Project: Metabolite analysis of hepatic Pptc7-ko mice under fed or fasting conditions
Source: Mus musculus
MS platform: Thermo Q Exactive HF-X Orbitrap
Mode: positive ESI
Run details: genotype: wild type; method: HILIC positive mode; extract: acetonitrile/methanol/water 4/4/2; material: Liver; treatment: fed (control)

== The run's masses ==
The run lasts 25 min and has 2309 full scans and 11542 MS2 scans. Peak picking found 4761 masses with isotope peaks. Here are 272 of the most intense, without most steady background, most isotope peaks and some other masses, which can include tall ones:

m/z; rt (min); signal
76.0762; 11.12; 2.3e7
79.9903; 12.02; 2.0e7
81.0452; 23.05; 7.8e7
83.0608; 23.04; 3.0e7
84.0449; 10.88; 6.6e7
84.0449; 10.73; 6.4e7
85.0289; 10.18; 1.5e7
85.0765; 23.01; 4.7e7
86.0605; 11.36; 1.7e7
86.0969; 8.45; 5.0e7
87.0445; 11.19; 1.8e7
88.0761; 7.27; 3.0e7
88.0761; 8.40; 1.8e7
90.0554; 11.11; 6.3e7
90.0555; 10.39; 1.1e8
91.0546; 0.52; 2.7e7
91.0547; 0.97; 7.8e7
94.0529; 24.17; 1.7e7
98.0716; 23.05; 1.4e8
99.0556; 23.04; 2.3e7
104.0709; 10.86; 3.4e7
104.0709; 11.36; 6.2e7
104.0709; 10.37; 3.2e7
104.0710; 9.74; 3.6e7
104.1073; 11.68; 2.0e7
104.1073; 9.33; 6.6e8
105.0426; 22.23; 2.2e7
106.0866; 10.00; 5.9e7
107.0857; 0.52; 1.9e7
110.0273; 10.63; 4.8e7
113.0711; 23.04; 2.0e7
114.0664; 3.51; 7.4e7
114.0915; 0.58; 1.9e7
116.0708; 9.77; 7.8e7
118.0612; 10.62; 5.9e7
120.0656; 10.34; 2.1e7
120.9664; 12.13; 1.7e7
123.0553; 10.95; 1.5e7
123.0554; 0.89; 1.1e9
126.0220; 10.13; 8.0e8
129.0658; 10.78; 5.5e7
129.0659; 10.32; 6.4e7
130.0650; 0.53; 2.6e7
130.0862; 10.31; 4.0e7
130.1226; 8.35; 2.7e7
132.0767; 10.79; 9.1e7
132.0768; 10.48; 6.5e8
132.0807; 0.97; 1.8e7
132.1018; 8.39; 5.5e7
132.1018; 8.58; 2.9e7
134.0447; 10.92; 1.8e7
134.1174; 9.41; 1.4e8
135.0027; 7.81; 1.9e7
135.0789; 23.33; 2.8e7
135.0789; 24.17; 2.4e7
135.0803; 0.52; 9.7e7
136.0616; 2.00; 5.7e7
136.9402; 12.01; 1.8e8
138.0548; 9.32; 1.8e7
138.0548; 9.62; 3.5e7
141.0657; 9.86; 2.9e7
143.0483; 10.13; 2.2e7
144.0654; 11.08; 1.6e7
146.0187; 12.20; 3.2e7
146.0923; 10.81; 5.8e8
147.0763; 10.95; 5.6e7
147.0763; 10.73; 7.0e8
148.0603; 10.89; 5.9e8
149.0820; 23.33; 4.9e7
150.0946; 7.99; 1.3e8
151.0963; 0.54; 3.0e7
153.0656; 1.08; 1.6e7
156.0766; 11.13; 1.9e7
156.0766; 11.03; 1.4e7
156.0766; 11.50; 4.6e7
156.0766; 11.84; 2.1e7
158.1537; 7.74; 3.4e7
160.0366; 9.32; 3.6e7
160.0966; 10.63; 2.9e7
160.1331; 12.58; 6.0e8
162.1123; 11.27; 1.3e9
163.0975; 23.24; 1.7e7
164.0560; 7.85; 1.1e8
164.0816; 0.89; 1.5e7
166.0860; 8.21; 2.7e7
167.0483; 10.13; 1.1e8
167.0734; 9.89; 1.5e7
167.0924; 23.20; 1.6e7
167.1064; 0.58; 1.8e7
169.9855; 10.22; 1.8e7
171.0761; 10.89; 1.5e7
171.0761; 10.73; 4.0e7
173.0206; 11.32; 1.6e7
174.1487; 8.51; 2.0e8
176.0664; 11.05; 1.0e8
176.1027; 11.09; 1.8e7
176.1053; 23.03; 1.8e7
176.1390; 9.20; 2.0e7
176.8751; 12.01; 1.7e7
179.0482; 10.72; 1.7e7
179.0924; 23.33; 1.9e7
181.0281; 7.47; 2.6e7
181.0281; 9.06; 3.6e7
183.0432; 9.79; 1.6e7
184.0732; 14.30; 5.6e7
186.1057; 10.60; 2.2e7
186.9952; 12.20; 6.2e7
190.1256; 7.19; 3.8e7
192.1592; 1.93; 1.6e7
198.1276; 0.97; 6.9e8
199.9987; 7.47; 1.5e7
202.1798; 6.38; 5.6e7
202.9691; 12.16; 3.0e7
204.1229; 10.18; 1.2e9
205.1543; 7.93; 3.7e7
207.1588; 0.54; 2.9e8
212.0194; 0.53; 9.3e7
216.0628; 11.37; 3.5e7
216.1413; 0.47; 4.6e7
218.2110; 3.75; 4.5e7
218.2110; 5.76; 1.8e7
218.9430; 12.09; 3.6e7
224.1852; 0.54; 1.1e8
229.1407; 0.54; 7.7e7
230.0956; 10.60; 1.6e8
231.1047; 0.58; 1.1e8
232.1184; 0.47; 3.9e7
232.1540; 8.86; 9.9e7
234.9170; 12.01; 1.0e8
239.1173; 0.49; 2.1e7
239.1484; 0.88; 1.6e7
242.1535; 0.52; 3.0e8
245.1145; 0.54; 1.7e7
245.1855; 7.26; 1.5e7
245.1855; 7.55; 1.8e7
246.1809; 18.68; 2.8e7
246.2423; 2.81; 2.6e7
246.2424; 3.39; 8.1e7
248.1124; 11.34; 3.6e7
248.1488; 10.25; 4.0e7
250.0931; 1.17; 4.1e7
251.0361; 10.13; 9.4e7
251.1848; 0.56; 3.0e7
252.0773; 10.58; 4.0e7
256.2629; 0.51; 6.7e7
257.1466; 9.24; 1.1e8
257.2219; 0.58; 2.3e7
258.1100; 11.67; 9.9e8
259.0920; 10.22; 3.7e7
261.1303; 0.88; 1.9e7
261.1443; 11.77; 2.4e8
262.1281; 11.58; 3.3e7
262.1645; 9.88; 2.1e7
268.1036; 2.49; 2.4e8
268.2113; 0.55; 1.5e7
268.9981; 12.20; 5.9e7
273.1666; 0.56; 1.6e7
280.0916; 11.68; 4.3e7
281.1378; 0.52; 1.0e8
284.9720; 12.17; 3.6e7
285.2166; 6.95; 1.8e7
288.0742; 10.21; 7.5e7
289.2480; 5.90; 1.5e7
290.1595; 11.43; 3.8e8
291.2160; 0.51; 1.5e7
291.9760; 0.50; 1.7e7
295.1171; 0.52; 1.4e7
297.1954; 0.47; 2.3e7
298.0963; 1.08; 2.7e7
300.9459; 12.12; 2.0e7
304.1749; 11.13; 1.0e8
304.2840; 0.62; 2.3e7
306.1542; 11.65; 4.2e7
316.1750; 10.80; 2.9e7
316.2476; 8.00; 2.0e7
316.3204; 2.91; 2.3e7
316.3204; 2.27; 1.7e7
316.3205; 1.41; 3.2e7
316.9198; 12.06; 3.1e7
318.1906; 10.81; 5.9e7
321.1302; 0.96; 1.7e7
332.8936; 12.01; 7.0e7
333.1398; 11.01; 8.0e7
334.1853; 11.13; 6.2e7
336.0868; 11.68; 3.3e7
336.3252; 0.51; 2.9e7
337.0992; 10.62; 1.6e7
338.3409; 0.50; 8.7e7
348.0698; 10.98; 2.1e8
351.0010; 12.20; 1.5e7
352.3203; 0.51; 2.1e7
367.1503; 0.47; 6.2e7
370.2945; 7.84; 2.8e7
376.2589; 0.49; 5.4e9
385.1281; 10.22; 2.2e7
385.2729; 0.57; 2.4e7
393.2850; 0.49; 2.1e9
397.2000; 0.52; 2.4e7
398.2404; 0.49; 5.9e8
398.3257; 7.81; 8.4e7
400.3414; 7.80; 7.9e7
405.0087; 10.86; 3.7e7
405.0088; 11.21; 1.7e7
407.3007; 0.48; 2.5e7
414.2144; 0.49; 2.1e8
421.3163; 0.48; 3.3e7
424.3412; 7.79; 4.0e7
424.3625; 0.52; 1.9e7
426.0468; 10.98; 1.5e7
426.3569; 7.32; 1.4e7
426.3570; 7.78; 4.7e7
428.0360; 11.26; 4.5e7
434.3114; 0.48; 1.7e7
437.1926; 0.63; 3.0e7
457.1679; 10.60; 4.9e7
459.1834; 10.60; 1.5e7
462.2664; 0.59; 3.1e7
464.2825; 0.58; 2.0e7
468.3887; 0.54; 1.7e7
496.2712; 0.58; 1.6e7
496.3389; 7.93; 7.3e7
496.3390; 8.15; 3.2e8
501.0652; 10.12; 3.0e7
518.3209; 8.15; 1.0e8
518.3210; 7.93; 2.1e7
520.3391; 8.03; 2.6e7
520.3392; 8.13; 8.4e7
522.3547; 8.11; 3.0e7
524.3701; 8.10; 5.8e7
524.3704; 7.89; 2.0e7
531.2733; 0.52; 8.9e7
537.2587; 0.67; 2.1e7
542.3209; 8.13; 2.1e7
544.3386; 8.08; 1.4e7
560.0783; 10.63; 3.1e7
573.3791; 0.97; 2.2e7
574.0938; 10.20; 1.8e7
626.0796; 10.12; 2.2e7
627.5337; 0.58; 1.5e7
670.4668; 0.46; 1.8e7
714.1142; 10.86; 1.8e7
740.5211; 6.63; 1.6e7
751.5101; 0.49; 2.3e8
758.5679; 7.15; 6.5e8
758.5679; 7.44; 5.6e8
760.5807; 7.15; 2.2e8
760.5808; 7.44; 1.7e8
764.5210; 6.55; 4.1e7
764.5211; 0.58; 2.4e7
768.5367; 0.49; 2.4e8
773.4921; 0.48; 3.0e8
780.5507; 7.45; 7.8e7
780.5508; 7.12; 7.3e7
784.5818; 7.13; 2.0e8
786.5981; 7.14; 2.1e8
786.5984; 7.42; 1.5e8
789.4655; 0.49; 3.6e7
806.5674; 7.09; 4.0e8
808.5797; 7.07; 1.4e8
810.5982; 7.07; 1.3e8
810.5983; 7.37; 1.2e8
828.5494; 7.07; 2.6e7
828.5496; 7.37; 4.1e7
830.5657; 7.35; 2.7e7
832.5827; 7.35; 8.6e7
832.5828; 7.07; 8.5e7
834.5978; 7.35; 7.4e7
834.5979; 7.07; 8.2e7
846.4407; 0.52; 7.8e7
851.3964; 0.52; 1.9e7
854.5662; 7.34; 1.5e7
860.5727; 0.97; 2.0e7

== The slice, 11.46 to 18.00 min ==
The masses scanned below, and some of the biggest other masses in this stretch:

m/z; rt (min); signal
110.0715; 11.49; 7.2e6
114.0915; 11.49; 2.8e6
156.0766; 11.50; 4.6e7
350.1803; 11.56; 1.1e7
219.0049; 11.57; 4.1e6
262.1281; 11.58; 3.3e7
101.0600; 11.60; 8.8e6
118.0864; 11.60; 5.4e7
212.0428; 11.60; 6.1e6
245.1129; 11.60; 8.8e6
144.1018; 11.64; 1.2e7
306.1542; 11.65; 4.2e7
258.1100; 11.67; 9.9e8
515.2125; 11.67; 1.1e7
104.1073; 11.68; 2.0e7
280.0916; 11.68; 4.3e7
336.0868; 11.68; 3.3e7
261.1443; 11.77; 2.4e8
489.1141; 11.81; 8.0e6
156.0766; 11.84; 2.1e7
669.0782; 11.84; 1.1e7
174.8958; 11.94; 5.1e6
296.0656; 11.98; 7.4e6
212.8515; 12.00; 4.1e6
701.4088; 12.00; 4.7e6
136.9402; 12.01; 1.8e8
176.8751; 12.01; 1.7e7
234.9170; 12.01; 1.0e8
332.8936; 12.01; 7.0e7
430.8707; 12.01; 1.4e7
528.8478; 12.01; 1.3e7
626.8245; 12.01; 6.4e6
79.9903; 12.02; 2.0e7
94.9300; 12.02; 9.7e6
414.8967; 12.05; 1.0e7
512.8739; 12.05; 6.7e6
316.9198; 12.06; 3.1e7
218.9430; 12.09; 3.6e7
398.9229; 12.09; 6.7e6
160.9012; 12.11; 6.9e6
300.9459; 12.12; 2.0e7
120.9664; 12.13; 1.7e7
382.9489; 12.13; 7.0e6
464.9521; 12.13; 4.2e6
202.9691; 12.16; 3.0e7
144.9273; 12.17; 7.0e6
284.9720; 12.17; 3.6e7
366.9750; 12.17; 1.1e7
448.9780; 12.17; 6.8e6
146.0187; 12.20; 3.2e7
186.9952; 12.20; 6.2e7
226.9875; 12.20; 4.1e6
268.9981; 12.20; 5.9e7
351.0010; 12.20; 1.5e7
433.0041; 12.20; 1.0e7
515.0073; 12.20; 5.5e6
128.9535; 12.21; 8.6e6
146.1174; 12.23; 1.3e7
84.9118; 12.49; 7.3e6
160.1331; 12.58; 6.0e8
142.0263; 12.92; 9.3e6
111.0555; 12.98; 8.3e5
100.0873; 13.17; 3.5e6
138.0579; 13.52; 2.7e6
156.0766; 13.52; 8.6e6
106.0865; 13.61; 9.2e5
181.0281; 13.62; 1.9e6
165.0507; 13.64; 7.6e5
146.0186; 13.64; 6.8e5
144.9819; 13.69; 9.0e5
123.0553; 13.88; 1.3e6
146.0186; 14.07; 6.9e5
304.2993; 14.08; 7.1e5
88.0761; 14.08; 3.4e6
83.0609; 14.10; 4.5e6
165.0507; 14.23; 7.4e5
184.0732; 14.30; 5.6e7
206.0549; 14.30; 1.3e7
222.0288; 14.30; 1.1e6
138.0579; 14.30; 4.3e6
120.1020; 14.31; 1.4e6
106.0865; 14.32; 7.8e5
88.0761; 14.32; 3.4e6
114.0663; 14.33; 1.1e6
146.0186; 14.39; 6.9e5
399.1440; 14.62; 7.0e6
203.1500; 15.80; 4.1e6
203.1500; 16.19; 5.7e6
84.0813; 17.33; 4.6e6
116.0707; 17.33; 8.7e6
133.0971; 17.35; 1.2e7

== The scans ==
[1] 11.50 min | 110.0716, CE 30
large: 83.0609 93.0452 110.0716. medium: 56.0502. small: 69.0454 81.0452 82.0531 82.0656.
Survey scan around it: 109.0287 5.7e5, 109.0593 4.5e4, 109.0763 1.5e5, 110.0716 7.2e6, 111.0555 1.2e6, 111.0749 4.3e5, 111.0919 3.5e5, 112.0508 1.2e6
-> Likely formula C5H7N3 ([M+H]+, ion C5H8N3+).
Peak formulas, by exact mass: 56.0502 = C3H6N+ loss of C2H2N2; 81.0452 = C4H5N2+ loss of CH3N; 83.0609 = C4H7N2+ loss of HCN; 93.0452 = C5H5N2+ loss of NH3; 110.0716 = precursor

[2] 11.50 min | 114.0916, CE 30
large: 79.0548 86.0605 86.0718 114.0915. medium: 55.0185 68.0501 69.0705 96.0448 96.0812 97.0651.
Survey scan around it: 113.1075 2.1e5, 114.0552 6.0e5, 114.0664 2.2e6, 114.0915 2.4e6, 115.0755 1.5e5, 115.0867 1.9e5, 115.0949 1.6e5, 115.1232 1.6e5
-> Ion formula C6H12NO+; adduct and structure open.
Peak formulas, by exact mass: 55.0185 = C3H3O+ loss of C3H9N; 68.0501 = C4H6N+ loss of C2H6O; 69.0705 = C5H9+ loss of CH3NO; 79.0548 = C6H7+ loss of H2O + NH3; 86.0605 = C4H8NO+ loss of C2H4; 96.0812 = C6H10N+ loss of H2O; 97.0651 = C6H9O+ loss of NH3; 114.0915 = precursor
Structure candidates for C6H11NO [M+H]+, most likely first: 2,3,4,5-tetrahydro-1H-azepin-7-ol, OC1=CCCCCN1, p=5%; 2-iminohexanal, CCCCC(=N)C=O, p=5%; not listed, p=90%

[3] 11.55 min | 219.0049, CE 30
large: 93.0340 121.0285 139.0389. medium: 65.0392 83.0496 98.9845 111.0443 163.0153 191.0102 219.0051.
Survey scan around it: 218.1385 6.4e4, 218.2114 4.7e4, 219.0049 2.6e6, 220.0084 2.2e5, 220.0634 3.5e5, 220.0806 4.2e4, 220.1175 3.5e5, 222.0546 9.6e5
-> Best ion formula, uncertain: C7H8O6P+.
Peak formulas, by exact mass: 65.0392 = C5H5+ loss of C2H3O6P; 83.0496 = C5H7O+ loss of C2HO5P; 93.0340 = C6H5O+ loss of CH3O5P; 98.9845 = H4O4P+ loss of C7H4O2; 111.0443 = C6H7O2+ loss of CHO4P; 121.0285 = C7H5O2+ loss of H3PO4; 139.0389 = C7H7O3+ loss of HPO3; 163.0153 = C5H8O4P+ loss of C2O2; 191.0102 = C6H8O5P+ loss of CO; 219.0051 = precursor

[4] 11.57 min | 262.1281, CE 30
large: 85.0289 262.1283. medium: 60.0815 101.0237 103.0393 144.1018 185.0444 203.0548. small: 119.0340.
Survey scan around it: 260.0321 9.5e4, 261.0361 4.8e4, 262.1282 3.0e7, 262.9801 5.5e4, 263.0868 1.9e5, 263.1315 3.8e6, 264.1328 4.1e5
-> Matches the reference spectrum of CAR 4:1;O2: C11H19NO6, ion [M+H]+. Compound class: acylcarnitine.
Peak formulas, by exact mass: 60.0815 = C3H10N+; 85.0289 = C4H5O2+ loss of C7H15NO4; 101.0237 = C4H5O3+ loss of C7H15NO3; 103.0393 = C4H7O3+ loss of C7H13NO3; 144.1018 = C7H14NO2+ loss of C4H6O4; 185.0444 = C8H9O5+; 203.0548 = C8H11O6+ loss of C3H9N; 262.1283 = precursor

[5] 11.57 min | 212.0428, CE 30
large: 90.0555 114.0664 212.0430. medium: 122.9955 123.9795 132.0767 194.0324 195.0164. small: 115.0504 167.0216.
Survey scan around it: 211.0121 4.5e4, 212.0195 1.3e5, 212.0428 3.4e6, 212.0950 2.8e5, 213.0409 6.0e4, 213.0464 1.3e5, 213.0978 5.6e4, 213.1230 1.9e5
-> Neutral formula C4H10N3O5P ([M+H]+); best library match Phosphocreatine, SMILES CN(CC(=O)O)C(=N)NP(=O)(O)O. (Organic acids and derivatives > Carboxylic acids and derivatives).
Peak formulas, by exact mass: 90.0555 = C3H8NO2+ loss of CH3N2O3P; 114.0664 = C4H8N3O+ loss of H3PO4; 115.0504 = C4H7N2O2+ (*C(=N)N(C)CC(=O)O); 123.9795 = CH3NO4P+ loss of C3H8N2O; 132.0767 = C4H10N3O2+ (*NC(=N)N(C)CC(=O)O); 167.0216 = C3H8N2O4P+ loss of CH3NO; 194.0324 = C4H9N3O4P+ loss of H2O; 195.0164 = C4H8N2O5P+ loss of NH3; 212.0430 = precursor

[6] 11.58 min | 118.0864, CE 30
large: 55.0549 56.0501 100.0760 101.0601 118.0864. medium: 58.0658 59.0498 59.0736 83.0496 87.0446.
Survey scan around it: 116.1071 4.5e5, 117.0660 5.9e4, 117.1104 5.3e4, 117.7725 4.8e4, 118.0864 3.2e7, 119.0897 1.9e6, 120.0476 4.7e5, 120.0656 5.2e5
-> Ion formula C5H12NO2+; adduct and structure open. Likely class: Fatty Acyls. May be an in-source fragment.
Peak formulas, by exact mass: 55.0549 = C4H7+ loss of CH5NO2; 56.0501 = C3H6N+ loss of C2H6O2; 58.0658 = C3H8N+ loss of C2H4O2; 59.0498 = C3H7O+ loss of C2H5NO; 83.0496 = C5H7O+ loss of H2O + NH3; 87.0446 = C4H7O2+ loss of CH5N; 100.0760 = C5H10NO+ loss of H2O; 101.0601 = C5H9O2+ loss of NH3; 118.0864 = precursor

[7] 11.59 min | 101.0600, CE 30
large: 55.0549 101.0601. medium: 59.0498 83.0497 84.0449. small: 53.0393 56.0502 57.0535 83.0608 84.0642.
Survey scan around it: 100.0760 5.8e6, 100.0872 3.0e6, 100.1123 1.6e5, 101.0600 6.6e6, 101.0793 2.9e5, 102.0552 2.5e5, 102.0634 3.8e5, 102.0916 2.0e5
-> Elutes with scan 6, whose fragments include this mass, so it may be a piece broken off in the ion source. Going by this scan only: Likely formula C5H8O2 ([M+H]+, ion C5H9O2+).
Peak formulas, by exact mass: 55.0549 = C4H7+ loss of CH2O2; 59.0498 = C3H7O+ loss of C2H2O; 83.0497 = C5H7O+ loss of H2O; 101.0601 = precursor
Structure candidates for C5H8O2 [M+H]+, most likely first: 5-valerolactone, O=C1CCCCO1, p=26%; not listed, p=74%

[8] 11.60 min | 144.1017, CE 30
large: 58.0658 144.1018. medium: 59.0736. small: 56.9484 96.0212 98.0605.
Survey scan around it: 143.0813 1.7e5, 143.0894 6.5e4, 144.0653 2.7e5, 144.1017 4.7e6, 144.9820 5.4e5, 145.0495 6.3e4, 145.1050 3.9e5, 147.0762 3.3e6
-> Ion formula C7H14NO2+; adduct and structure open.
Peak formulas, by exact mass: 58.0658 = C3H8N+ loss of C4H6O2; 98.0605 = C5H8NO+ loss of C2H6O; 144.1018 = precursor

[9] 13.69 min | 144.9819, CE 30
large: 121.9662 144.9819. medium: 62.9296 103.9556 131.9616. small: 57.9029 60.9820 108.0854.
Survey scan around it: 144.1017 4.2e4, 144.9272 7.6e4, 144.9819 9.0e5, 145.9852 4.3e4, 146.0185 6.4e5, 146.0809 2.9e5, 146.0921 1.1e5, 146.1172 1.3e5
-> Likely inorganic or metal-containing ion.

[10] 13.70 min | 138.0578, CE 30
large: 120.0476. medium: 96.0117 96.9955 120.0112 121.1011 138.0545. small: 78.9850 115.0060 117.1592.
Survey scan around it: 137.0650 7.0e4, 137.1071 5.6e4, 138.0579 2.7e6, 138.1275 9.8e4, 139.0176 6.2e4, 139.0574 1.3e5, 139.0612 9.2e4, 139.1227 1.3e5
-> Mass differences fit H2O to 120.0476. Formula candidates: C4H12NO2S+ 0.77. If right, neutral C4H11NO2S, [M+H]+. Assuming C4H12NO2S+: assigned ions: 120.0476 C4H10NOS+, 96.0117 CH6NO2S+.

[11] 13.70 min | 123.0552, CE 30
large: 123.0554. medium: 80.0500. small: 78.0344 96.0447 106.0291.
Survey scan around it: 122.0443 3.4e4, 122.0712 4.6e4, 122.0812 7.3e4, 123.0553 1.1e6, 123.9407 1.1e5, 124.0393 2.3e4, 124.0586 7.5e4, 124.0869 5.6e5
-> [M+H]+ of C6H6N2O; best candidate, uncertain: Nicotinamide, NC(=O)c1cccnc1. Likely class: Pyridines and derivatives.
Peak formulas, by exact mass: 80.0500 = C5H6N+ loss of HNCO; 96.0447 = C5H6NO+ loss of HCN; 106.0291 = C6H4NO+ loss of NH3; 123.0554 = precursor
Structure candidates for C6H6N2O [M+H]+, most likely first: Nicotinamide, NC(=O)c1cccnc1, p=64%; not listed, p=36%

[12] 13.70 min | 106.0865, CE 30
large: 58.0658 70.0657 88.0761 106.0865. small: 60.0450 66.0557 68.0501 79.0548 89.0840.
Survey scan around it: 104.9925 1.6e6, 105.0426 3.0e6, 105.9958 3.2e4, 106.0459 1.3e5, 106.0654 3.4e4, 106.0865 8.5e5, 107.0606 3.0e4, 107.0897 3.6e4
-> [M+H]+ of C4H11NO2; best candidate, uncertain: Diethanolamine, OCCNCCO.
Peak formulas, by exact mass: 58.0658 = C3H8N+ loss of CH4O2; 70.0657 = C4H8N+ loss of 2 H2O; 88.0761 = C4H10NO+ loss of H2O; 106.0865 = precursor
Structure candidates for C4H11NO2 [M+H]+, most likely first: Diethanolamine, OCCNCCO, p=62%; not listed, p=38%

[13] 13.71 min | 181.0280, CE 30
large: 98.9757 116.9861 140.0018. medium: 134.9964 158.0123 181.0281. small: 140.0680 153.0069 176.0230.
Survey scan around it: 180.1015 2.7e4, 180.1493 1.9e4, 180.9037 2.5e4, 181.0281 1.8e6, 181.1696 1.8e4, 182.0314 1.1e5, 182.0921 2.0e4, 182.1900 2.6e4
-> Reads as calcium adduct ion (CaC6H9N2O2+).

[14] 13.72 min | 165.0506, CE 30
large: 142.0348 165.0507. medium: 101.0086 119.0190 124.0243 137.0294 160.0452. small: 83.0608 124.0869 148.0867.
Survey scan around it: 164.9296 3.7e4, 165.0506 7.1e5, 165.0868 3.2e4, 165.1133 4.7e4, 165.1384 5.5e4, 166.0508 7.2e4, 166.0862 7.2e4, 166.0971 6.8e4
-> Reads as magnesium adduct ion (MgC6H9N2O2+).

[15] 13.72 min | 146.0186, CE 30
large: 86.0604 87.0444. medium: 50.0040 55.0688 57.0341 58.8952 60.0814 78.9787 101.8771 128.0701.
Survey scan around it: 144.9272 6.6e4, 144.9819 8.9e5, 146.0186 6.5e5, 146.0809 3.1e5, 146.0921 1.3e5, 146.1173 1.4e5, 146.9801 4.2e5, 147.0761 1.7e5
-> No confident match or formula. The spectrum may be mixed.

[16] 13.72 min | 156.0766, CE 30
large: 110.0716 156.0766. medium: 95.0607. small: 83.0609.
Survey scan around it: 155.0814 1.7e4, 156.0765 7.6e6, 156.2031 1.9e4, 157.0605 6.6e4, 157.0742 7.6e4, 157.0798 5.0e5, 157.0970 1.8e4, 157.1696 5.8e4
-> Likely histidine, NC(Cc1c[nH]cn1)C(=O)O (C6H9N3O2, [M+H]+). Likely class: Carboxylic acids and derivatives.
Peak formulas, by exact mass: 95.0607 = C5H7N2+ loss of CH3NO2; 110.0716 = C5H8N3+ histidine immonium; 156.0766 = precursor
Structure candidates for C6H9N3O2 [M+H]+, most likely first: histidine, NC(Cc1c[nH]cn1)C(=O)O, p=73%; not listed, p=27%

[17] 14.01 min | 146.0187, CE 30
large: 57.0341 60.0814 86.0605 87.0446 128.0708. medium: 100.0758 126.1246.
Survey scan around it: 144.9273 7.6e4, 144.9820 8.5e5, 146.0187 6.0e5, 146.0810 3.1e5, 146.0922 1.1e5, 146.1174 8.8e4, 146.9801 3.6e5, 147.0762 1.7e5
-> No confident match or formula.

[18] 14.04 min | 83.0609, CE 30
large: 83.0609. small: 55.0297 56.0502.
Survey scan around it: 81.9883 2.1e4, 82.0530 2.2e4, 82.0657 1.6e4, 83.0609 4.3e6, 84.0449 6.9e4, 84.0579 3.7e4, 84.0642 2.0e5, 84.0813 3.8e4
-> Best ion formula, uncertain: C4H7N2+. Likely class: Azoles.
Peak formulas, by exact mass: 55.0297 = C2H3N2+ loss of C2H4; 56.0502 = C3H6N+ loss of HCN; 83.0609 = precursor
Structure candidates for C4H6N2 [M+H]+, most likely first: Fomepizole, Cc1cn[nH]c1, p=32%; 4-methylimidazole, Cc1cnc[nH]1, p=12%; 1-Methylimidazole, Cn1ccnc1, p=4%; 2-Methylimidazole, Cc1ncc[nH]1, p=4%; not listed, p=48%

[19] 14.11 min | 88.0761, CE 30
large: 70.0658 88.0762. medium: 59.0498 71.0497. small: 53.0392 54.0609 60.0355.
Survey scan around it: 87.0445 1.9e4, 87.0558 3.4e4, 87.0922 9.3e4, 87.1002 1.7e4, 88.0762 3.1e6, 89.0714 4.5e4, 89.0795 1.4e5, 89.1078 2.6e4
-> Likely formula C4H9NO ([M+H]+, ion C4H10NO+).
Peak formulas, by exact mass: 53.0392 = C4H5+ loss of H2O + NH3; 59.0498 = C3H7O+ loss of CH3N; 70.0658 = C4H8N+ loss of H2O; 71.0497 = C4H7O+ loss of NH3; 88.0762 = precursor
Structure candidates for C4H9NO [M+H]+, most likely first: 3-aminobut-3-en-2-ol, C=C(N)C(C)O, p=12%; 1-aminobut-3-en-1-ol, C=CCC(N)O, p=4%; 2-methylazetidin-2-ol, CC1(O)CCN1, p=4%; not listed, p=80%

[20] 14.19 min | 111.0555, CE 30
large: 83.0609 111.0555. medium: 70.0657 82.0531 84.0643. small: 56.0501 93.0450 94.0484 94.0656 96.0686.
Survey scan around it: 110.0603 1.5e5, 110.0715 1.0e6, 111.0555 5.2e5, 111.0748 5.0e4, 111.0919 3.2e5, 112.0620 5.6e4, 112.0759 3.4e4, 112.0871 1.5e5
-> Likely Imidazole-4-acetaldehyde, O=CCc1c[nH]cn1 (C5H6N2O, [M+H]+). Likely class: Azoles.
Peak formulas, by exact mass: 83.0609 = C4H7N2+ loss of CO; 111.0555 = precursor
Structure candidates for C5H6N2O [M+H]+, most likely first: Imidazole-4-acetaldehyde, O=CCc1c[nH]cn1, p=71%; not listed, p=29%

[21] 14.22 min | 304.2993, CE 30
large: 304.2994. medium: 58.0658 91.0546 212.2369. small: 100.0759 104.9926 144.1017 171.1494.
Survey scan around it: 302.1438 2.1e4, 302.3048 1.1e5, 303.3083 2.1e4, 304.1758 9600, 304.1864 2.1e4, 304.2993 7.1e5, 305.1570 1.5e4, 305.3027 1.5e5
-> [M]+ of C21H38N; a weak lead is Benzododecinium, CCCCCCCCCCCC[N+](C)(C)Cc1ccccc1 or something close to it. Likely class: Benzene and substituted derivatives.
Peak formulas, by exact mass: 58.0658 = C3H8N+; 91.0546 = C7H7+; 212.2369 = C14H30N+ loss of C7H8; 304.2994 = precursor

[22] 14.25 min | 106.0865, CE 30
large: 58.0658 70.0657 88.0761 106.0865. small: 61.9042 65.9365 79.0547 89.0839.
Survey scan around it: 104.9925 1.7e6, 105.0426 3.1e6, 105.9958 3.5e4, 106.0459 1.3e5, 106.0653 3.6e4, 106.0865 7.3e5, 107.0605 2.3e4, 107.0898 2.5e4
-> [M+H]+ of C4H11NO2; best candidate, uncertain: Diethanolamine, OCCNCCO.
Peak formulas, by exact mass: 58.0658 = C3H8N+ loss of CH4O2; 70.0657 = C4H8N+ loss of 2 H2O; 88.0761 = C4H10NO+ loss of H2O; 106.0865 = precursor
Structure candidates for C4H11NO2 [M+H]+, most likely first: Diethanolamine, OCCNCCO, p=62%; not listed, p=38%

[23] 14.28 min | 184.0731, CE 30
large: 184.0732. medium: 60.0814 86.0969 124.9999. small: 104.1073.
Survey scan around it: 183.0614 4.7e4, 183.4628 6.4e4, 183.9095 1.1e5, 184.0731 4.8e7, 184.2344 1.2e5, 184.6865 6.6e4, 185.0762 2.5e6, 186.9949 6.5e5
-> [M]+ of C5H15NO4P; best candidate, uncertain: Phosphocholine, C[N+](C)(C)CCOP(=O)([O-])O.
Peak formulas, by exact mass: 60.0814 = C3H10N+ loss of C2H5O4P; 86.0969 = C5H12N+ loss of H3PO4; 124.9999 = C2H6O4P+ loss of C3H9N; 184.0732 = precursor
Structure candidates for C5H14NO4P [M]+, most likely first: Phosphocholine, C[N+](C)(C)CCOP(=O)([O-])O, p=68%; not listed, p=32%

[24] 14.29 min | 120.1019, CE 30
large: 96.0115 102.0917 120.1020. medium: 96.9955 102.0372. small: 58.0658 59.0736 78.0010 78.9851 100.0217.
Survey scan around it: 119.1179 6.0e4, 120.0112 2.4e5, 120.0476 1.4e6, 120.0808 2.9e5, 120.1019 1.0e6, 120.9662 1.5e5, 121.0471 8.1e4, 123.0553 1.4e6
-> Best ion formula, uncertain: C5H14NO2+. The spectrum may be mixed.
Peak formulas, by exact mass: 102.0917 = C5H12NO+ loss of H2O; 120.1020 = precursor

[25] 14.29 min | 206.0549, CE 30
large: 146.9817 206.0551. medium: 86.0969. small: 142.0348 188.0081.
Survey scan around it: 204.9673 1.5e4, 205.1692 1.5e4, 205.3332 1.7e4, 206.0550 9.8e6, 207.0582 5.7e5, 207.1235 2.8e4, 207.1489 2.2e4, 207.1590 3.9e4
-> Likely Phosphocholine, C[N+](C)(C)CCOP(=O)([O-])O (C5H14NO4P, [M+Na]+).
Peak formulas, by exact mass: 86.0969 = C5H12N+ loss of H2NaO4P; 146.9817 = C2H5NaO4P+ loss of C3H9N; 206.0551 = precursor
Structure candidates for C5H14NO4P [M+Na]+, most likely first: Phosphocholine, C[N+](C)(C)CCOP(=O)([O-])O, p=74%; not listed, p=26%

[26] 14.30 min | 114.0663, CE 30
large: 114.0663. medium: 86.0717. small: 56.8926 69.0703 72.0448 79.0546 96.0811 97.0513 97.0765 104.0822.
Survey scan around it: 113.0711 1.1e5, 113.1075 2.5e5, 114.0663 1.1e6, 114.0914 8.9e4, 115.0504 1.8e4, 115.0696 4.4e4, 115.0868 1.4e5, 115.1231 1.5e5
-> [M+H]+ of C4H7N3O; a weak lead is Creatinine, CN1CC(=O)NC1=N or something close to it. Likely class: Carboxylic acids and derivatives.
Peak formulas, by exact mass: 72.0448 = C3H6NO+ loss of CH2N2; 86.0717 = C3H8N3+ loss of CO; 114.0663 = precursor
Structure candidates, most likely first: Creatinine, CN1CC(=O)NC1=N as [M+H]+, p=38%; Creatine, CN(CC(=O)O)C(=N)N as [M+H-H2O]+, p=7%; not listed, p=55%

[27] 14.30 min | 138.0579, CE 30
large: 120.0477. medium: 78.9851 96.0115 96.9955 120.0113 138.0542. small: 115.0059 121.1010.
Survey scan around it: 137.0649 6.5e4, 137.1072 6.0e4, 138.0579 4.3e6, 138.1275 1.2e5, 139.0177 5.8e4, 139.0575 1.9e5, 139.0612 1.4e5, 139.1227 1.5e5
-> Mass differences fit H2O to 120.0477. Formula candidates: C4H12NO2S+ 0.80. If right, neutral C4H11NO2S, [M+H]+. Assuming C4H12NO2S+: fragment formulas: 120.0477 C4H10NOS+, 96.0115 CH6NO2S+, 78.9851 CH3O2S+.

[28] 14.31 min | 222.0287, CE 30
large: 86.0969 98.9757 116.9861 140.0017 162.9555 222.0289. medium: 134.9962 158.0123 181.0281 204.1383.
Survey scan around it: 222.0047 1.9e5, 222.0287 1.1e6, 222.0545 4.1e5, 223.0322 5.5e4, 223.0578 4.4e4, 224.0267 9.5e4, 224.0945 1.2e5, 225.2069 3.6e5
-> Comes out with scan 25, and together they fit one molecule, C5H14NO4P, as [M+Na]+ there and [M+K]+ here. [M+K]+ of C5H14NO4P; a weak lead is Phosphocholine, C[N+](C)(C)CCOP(=O)([O-])O or something close to it.
Peak formulas, by exact mass: 86.0969 = C5H12N+ loss of H2KO4P; 162.9555 = C2H5KO4P+ loss of C3H9N; 222.0289 = precursor
Structure candidates for C5H14NO4P [M+K]+, most likely first: Phosphocholine, C[N+](C)(C)CCOP(=O)([O-])O, p=38%; not listed, p=62%

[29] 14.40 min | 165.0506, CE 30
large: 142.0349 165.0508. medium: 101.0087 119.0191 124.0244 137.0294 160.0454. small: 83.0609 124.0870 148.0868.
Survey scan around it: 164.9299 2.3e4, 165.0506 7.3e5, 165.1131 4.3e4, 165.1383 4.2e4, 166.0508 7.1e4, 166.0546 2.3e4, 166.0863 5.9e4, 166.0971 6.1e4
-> Reads as magnesium adduct ion (MgC6H9N2O2+).

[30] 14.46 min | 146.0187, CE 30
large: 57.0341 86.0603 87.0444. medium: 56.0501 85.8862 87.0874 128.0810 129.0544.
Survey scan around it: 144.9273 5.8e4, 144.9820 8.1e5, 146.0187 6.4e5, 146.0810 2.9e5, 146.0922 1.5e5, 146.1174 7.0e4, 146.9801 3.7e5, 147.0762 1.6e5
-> No confident match or formula.

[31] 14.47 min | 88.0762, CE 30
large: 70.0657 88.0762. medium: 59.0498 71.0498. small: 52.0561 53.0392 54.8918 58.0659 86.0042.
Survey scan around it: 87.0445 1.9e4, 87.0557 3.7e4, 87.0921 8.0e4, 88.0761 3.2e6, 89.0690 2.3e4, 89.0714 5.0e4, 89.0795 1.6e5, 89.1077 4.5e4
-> Likely formula C4H9NO ([M+H]+, ion C4H10NO+).
Peak formulas, by exact mass: 59.0498 = C3H7O+ loss of CH3N; 70.0657 = C4H8N+ loss of H2O; 71.0498 = C4H7O+ loss of NH3; 88.0762 = precursor
Structure candidates for C4H9NO [M+H]+, most likely first: 3-aminobut-3-en-2-ol, C=C(N)C(C)O, p=12%; 1-aminobut-3-en-1-ol, C=CCC(N)O, p=4%; 2-methylazetidin-2-ol, CC1(O)CCN1, p=4%; not listed, p=80%

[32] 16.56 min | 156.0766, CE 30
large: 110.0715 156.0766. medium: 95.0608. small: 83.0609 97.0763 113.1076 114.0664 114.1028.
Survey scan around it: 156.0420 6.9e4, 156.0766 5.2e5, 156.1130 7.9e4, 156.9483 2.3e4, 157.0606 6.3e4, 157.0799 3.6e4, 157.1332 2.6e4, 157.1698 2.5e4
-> Likely histidine, NC(Cc1c[nH]cn1)C(=O)O (C6H9N3O2, [M+H]+). Likely class: Carboxylic acids and derivatives.
Peak formulas, by exact mass: 95.0608 = C5H7N2+ loss of CH3NO2; 110.0715 = C5H8N3+ histidine immonium; 114.0664 = C4H8N3O+ loss of C2H2O; 156.0766 = precursor
Structure candidates for C6H9N3O2 [M+H]+, most likely first: histidine, NC(Cc1c[nH]cn1)C(=O)O, p=89%; not listed, p=11%

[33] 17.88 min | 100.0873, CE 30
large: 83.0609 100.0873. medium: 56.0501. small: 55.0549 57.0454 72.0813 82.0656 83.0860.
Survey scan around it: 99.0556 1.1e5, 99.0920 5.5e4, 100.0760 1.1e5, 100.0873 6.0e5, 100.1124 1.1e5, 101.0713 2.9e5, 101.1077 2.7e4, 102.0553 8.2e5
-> Likely formula C4H9N3 ([M+H]+, ion C4H10N3+).
Peak formulas, by exact mass: 56.0501 = C3H6N+ loss of CH4N2; 57.0454 = C2H5N2+ loss of C2H5N; 83.0609 = C4H7N2+ loss of NH3; 100.0873 = precursor

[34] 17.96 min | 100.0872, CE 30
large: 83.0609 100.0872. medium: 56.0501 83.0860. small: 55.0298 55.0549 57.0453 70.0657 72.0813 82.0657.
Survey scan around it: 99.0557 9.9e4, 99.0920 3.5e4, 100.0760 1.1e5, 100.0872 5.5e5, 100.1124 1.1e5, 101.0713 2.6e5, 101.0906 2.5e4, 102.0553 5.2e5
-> Likely formula C4H9N3 ([M+H]+, ion C4H10N3+).
Peak formulas, by exact mass: 56.0501 = C3H6N+ loss of CH4N2; 57.0453 = C2H5N2+ loss of C2H5N; 83.0609 = C4H7N2+ loss of NH3; 100.0872 = precursor

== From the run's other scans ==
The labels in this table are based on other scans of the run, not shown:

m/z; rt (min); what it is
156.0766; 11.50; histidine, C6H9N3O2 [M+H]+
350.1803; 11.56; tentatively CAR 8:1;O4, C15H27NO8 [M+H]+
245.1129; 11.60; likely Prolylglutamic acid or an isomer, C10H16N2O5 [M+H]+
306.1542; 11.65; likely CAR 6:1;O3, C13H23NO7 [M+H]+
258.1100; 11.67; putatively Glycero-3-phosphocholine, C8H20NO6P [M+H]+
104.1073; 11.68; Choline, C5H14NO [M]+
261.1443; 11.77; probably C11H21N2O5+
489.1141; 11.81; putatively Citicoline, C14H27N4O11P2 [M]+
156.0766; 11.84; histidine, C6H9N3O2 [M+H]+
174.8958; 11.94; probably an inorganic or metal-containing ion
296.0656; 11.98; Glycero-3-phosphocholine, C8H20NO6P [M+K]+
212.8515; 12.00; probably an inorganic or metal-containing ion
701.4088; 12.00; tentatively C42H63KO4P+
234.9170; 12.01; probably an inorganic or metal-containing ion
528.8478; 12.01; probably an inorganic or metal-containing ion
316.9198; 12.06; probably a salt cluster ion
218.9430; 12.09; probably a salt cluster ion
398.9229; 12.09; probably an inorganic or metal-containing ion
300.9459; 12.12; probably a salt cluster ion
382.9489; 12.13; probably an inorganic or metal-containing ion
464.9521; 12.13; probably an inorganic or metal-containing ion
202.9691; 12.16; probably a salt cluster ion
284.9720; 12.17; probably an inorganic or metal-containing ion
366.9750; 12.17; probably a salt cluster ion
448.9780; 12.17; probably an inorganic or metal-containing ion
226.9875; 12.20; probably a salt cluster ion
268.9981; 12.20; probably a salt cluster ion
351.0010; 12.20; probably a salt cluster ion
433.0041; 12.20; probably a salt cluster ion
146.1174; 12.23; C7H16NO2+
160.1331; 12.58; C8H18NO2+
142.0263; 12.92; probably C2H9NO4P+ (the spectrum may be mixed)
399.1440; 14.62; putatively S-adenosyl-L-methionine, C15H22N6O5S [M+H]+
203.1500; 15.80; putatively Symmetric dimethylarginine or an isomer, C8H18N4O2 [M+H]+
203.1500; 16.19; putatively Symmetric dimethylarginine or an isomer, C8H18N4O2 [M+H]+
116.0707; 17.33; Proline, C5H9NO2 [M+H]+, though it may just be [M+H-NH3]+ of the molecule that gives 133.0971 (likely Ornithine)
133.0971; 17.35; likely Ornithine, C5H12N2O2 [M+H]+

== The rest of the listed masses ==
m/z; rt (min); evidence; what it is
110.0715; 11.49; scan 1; probably C5H7N3 [M+H]+
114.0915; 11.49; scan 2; C6H12NO+
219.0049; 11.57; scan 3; tentatively C7H8O6P+
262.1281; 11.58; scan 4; putatively CAR 4:1;O2, C11H19NO6 [M+H]+
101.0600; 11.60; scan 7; probably C5H8O2 [M+H]+
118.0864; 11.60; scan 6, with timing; probably [M+NH4]+ of the molecule that gives 101.0600 (C5H8O2)
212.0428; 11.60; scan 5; putatively Phosphocreatine, C4H10N3O5P [M+H]+
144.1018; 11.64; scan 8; C7H14NO2+
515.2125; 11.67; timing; probably [2M+H]+ of the molecule that gives 258.1100 (putatively Glycero-3-phosphocholine)
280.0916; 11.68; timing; probably [M+Na]+ of the molecule that gives 258.1100 (putatively Glycero-3-phosphocholine)
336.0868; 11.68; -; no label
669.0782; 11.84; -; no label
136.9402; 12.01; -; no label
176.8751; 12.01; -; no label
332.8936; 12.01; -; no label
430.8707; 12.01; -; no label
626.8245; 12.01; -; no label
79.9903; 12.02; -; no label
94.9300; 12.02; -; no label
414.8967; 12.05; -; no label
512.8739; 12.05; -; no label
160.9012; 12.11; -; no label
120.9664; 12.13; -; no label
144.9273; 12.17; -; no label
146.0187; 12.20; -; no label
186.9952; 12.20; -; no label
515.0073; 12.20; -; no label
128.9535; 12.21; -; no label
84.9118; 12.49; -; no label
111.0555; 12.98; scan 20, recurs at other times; likely Imidazole-4-acetaldehyde, C5H6N2O [M+H]+ (perhaps background, or a peak's tail)
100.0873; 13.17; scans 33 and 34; probably C4H9N3 [M+H]+
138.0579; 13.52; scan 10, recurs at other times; no label (perhaps background, or a peak's tail)
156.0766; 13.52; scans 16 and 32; likely histidine, C6H9N3O2 [M+H]+
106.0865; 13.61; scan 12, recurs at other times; tentatively Diethanolamine, C4H11NO2 [M+H]+, usually a lab contaminant (perhaps background, or a peak's tail)
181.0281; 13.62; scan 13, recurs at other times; probably a calcium adduct ion (perhaps background, or a peak's tail)
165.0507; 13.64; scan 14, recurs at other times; probably a magnesium adduct ion (perhaps background, or a peak's tail)
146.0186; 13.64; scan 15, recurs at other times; no label (perhaps background, or a peak's tail)
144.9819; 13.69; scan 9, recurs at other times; probably an inorganic or metal-containing ion (perhaps background, or a peak's tail)
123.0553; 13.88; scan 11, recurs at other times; tentatively Nicotinamide, C6H6N2O [M+H]+ (perhaps background, or a peak's tail)
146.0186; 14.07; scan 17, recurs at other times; no label (perhaps background, or a peak's tail)
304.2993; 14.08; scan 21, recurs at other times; tentatively Benzododecinium or an isomer, C21H38N [M]+, usually a lab contaminant (perhaps background, or a peak's tail)
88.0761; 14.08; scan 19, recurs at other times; probably C4H9NO [M+H]+ (perhaps background, or a peak's tail)
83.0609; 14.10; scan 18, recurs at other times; tentatively C4H7N2+ (perhaps background, or a peak's tail)
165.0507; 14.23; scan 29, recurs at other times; probably a magnesium adduct ion (perhaps background, or a peak's tail)
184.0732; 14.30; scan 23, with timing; tentatively Phosphocholine, C5H15NO4P [M]+, though it may just be [M+H]+ of the molecule that gives 206.0549 (likely Phosphocholine)
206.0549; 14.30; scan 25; likely Phosphocholine, C5H14NO4P [M+Na]+
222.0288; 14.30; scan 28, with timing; probably [M+K]+ of the molecule that gives 206.0549 (likely Phosphocholine)
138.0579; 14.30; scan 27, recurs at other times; no label (perhaps background, or a peak's tail)
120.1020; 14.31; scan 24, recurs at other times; tentatively C5H14NO2+ (the spectrum may be mixed) (perhaps background, or a peak's tail)
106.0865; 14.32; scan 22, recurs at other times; tentatively Diethanolamine, C4H11NO2 [M+H]+, usually a lab contaminant (perhaps background, or a peak's tail)
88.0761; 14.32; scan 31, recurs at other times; probably C4H9NO [M+H]+ (perhaps background, or a peak's tail)
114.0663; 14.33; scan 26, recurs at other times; tentatively Creatinine or an isomer, C4H7N3O [M+H]+ (perhaps background, or a peak's tail)
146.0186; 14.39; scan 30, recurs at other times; no label (perhaps background, or a peak's tail)
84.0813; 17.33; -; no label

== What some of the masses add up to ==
- At 11.60 min, 2 masses probably come from one molecule, C5H8O2: 101.0600 [M+H]+ and 118.0864 [M+NH4]+.
- At 11.67 min, 3 masses probably come from one molecule, putatively Glycero-3-phosphocholine (C8H20NO6P): 258.1100 [M+H]+, 280.0916 [M+Na]+ and 515.2125 [2M+H]+.
- At 14.30 min, 2 masses probably come from one molecule, likely Phosphocholine (C5H14NO4P): 206.0549 [M+Na]+ and 222.0288 [M+K]+.